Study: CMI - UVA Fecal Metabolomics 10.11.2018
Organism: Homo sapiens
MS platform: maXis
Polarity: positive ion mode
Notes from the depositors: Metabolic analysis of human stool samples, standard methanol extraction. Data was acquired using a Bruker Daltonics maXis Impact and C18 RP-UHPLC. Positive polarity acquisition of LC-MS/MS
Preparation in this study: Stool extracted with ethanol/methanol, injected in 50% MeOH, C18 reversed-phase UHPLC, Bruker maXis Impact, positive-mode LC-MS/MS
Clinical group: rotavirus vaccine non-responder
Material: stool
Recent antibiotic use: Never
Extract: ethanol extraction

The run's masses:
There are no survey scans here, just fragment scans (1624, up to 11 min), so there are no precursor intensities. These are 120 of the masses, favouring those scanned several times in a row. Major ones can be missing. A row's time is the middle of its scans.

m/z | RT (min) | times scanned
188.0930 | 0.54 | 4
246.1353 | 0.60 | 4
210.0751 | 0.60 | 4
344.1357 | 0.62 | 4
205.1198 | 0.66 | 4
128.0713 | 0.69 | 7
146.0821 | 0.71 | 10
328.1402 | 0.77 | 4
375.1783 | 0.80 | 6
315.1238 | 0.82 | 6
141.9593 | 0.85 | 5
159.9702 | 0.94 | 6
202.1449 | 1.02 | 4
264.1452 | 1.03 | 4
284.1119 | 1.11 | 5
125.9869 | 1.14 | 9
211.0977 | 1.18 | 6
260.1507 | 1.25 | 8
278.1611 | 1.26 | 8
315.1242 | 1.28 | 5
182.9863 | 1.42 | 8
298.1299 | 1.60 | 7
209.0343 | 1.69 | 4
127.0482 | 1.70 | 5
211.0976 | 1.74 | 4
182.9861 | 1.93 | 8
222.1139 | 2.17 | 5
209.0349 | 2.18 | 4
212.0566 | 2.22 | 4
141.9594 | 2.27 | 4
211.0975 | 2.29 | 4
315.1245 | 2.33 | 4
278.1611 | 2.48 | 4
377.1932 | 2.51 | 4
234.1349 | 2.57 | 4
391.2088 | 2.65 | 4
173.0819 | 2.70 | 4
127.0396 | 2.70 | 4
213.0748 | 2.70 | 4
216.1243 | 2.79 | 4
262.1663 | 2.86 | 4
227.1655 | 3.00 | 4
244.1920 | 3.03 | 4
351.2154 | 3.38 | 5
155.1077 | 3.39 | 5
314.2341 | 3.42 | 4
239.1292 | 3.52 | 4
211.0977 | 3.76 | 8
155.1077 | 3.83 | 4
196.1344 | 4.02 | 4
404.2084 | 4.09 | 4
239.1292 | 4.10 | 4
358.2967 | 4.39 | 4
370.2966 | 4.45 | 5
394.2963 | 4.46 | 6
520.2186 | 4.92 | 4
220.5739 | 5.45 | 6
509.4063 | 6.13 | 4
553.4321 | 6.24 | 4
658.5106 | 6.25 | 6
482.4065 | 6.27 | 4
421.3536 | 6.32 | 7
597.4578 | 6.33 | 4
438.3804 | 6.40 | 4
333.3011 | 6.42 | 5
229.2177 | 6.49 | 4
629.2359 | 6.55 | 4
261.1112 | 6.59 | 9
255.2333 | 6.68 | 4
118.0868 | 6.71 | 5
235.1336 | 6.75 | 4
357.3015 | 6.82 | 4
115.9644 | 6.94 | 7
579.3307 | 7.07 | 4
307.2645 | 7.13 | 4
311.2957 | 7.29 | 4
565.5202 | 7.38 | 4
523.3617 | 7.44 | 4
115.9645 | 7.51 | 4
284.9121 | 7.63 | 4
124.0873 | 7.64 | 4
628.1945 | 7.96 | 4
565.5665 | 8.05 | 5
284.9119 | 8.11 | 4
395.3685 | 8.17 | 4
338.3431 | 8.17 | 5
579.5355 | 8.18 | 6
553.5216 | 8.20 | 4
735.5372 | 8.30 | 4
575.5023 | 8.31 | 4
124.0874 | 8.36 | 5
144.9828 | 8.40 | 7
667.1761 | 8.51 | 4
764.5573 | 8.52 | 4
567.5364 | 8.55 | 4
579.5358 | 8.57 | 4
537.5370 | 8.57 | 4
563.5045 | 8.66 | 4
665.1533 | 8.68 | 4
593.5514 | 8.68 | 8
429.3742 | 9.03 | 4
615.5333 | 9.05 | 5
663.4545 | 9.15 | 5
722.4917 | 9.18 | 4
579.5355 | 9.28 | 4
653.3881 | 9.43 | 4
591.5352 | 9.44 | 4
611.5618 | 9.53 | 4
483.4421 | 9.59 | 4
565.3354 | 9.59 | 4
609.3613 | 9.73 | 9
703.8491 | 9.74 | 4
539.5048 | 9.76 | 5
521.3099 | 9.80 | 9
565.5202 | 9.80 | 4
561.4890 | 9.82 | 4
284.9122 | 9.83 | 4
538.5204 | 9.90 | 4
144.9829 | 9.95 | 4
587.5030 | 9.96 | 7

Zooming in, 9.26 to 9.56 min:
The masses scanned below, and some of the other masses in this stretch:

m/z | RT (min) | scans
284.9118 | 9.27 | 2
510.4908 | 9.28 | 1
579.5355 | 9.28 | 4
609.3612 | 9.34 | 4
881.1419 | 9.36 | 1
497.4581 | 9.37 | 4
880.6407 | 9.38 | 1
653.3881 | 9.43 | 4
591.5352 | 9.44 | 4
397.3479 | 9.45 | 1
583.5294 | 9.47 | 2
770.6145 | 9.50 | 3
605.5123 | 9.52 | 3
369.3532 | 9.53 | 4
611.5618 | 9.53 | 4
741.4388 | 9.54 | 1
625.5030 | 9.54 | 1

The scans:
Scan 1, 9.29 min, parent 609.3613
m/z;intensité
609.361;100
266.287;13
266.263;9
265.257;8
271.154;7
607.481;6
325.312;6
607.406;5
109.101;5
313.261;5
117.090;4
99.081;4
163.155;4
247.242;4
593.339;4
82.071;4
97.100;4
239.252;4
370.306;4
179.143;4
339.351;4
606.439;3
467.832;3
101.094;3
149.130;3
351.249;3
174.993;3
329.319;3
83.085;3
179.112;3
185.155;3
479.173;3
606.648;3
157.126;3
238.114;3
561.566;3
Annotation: Fragments with one fitting formula: 109.101 C8H13+, 99.081 C6H11O+, 83.085 C6H11+.

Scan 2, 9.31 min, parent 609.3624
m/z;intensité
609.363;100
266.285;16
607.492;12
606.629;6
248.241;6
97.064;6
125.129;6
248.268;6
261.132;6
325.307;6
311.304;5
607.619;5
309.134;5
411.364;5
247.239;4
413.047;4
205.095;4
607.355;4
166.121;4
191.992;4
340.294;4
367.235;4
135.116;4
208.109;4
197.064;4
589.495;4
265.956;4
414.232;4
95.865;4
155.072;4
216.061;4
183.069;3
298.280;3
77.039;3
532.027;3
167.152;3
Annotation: Fragments with one fitting formula: 77.039 C6H5+.

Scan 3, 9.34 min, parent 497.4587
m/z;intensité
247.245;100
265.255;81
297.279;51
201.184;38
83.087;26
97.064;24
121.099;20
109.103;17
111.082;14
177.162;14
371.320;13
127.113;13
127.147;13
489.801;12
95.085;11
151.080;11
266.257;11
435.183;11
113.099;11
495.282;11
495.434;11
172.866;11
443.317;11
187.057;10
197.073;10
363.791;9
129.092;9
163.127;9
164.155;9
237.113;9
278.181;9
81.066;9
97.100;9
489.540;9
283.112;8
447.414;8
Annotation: Ion formula probably C31H61O4+. Much of the strong signal is not assigned to this ion.

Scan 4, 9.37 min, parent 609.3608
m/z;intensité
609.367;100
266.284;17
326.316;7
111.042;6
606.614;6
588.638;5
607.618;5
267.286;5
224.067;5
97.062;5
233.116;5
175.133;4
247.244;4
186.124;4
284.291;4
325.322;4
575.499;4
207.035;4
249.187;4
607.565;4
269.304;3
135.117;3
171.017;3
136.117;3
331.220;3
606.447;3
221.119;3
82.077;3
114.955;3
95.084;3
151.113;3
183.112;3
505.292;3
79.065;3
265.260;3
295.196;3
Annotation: Fragments with one fitting formula: 151.113 C10H15O+, 135.117 C10H15+.

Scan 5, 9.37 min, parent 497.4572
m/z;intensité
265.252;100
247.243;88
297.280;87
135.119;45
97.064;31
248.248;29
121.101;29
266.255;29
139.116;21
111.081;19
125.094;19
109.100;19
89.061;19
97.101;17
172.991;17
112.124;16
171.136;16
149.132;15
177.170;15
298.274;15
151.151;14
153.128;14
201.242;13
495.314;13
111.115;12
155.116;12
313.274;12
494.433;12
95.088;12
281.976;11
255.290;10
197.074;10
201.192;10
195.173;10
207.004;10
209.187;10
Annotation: Ion formula probably C31H61O4+. This scan alone may not settle the call.

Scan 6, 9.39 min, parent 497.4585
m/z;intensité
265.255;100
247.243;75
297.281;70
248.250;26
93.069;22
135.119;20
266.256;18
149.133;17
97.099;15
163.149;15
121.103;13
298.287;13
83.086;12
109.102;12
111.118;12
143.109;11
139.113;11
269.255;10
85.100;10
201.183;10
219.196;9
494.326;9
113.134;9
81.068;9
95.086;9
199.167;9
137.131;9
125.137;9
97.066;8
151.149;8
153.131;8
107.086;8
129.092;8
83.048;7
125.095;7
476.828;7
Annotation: Ion formula probably C31H61O4+. This scan alone may not settle the call.
Peak formulas, by exact mass: 297.281 = C19H37O2+; 247.243 = C18H31+; 219.196 = C12H27O3+; 163.149 = C12H19+; 151.149 = C11H19+; 149.133 = C11H17+; 139.113 = C9H15O+; 129.092 = C7H13O2+; 121.103 = C9H13+; 113.134 = C8H17+; 111.118 = C8H15+; 109.102 = C8H13+; 107.086 = C8H11+; 97.066 = C6H9O+; 95.086 = C7H11+; 83.086 = C6H11+

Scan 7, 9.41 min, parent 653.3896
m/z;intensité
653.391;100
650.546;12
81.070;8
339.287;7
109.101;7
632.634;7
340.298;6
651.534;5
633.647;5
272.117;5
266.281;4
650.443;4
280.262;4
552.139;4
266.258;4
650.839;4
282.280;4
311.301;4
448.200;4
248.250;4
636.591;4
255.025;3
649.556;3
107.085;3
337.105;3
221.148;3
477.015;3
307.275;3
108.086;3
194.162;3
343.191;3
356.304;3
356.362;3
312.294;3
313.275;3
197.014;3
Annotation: Ion formula probably C35H57O11+. This scan alone may not settle the call.

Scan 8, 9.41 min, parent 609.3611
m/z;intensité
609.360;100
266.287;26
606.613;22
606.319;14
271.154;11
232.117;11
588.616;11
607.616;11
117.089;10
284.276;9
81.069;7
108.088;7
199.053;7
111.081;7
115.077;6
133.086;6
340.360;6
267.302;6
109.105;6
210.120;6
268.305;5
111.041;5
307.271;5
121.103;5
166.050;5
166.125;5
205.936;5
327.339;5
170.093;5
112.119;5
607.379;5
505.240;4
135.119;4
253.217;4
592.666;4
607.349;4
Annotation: Fragments with one fitting formula: 170.093 C7H12N3O2+, 115.077 C6H11O2+, 111.081 C7H11O+.

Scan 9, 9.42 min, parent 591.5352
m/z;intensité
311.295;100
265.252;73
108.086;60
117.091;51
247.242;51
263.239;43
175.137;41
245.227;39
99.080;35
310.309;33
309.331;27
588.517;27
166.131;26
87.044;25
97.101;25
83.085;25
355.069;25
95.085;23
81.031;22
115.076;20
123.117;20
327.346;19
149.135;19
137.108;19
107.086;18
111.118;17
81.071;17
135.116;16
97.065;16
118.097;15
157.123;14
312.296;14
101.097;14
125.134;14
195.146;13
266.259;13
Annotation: Ion formula probably C38H71O4+. This scan alone may not settle the call.
Peak formulas, by exact mass: 311.295 = C20H39O2+; 263.239 = C18H31O+; 247.242 = C18H31+; 245.227 = C18H29+; 157.123 = C9H17O2+; 123.117 = C9H15+; 117.091 = C6H13O2+; 115.076 = C6H11O2+; 111.118 = C8H15+; 107.086 = C8H11+; 101.097 = C6H13O+; 99.080 = C6H11O+; 97.101 = C7H13+; 97.065 = C6H9O+; 95.085 = C7H11+; 87.044 = C4H7O2+; 83.085 = C6H11+

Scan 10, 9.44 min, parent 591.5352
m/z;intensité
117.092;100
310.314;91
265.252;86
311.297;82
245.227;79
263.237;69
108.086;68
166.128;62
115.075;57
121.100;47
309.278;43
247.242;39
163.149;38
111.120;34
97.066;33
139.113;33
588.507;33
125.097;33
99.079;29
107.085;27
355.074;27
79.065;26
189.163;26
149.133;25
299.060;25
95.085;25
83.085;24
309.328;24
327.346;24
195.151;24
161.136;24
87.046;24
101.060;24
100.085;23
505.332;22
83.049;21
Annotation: Fragments with one fitting formula: 163.149 C12H19+, 149.133 C11H17+, 139.113 C9H15O+, 125.097 C8H13O+, 117.092 C6H13O2+, 107.085 C8H11+, 97.066 C6H9O+, 95.085 C7H11+.

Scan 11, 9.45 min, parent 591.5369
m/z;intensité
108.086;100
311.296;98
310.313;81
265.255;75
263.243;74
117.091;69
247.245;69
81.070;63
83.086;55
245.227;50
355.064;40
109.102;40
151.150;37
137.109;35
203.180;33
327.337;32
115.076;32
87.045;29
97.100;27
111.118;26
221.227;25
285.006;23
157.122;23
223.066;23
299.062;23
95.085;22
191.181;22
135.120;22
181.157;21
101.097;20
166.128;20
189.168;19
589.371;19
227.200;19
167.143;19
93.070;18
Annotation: Ion formula probably C38H71O4+.

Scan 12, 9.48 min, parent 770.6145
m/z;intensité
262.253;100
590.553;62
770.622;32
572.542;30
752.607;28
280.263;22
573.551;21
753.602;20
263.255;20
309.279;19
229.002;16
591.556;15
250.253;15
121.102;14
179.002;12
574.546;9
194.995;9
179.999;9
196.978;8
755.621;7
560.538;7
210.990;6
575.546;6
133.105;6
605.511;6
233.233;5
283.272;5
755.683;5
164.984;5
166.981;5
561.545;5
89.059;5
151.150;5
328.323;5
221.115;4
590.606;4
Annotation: Composition C44H84NO9+; not identified further.

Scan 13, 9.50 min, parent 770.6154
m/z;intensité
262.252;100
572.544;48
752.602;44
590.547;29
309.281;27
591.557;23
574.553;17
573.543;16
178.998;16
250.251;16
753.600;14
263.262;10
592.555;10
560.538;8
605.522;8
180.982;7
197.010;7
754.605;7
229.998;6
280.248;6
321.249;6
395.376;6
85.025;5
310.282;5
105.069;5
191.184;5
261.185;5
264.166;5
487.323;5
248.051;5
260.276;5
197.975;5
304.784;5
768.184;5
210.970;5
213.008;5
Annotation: Composition C44H84NO9+; not identified further. This scan alone may not settle the call.

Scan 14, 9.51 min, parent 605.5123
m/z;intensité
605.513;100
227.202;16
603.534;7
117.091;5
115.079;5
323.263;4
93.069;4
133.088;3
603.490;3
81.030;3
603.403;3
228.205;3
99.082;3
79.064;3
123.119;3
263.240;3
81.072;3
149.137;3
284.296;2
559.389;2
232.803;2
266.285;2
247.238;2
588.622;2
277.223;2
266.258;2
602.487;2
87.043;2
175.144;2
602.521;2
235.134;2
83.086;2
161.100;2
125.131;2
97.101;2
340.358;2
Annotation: Ion formula probably C36H70NaO5+. Another ion of the same compound would help confirm this.

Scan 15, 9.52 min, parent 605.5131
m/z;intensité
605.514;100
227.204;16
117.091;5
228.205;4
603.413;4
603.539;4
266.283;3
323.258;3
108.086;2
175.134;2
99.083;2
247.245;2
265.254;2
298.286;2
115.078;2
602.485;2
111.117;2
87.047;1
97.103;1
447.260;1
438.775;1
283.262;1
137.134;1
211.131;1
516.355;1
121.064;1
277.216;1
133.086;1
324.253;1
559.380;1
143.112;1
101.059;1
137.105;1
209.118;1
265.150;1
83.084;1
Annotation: Ion formula probably C36H70NaO5+. Another ion of the same compound would help confirm this.

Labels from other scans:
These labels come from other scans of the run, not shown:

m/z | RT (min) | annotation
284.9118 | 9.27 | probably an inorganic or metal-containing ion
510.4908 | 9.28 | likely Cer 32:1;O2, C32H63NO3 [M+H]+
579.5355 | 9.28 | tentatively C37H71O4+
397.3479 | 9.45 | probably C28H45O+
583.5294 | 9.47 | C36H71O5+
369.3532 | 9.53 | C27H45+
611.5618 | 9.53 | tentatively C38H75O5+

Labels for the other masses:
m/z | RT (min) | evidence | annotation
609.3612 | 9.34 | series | likely an ethoxylated polymer, one of a series 44.026 Da apart in neutral mass
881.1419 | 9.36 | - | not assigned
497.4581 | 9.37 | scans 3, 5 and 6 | tentatively C31H61O4+ (the spectrum may be mixed)
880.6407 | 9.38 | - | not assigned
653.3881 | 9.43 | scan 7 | tentatively C35H57O11+, in a PEG-type series, so probably a contaminant
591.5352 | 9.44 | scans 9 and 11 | tentatively C38H71O4+
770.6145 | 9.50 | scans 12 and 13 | probably C44H84NO9+
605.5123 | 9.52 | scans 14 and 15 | tentatively C36H70NaO5+
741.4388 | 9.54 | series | likely an ethoxylated polymer, one of a series 44.026 Da apart in neutral mass
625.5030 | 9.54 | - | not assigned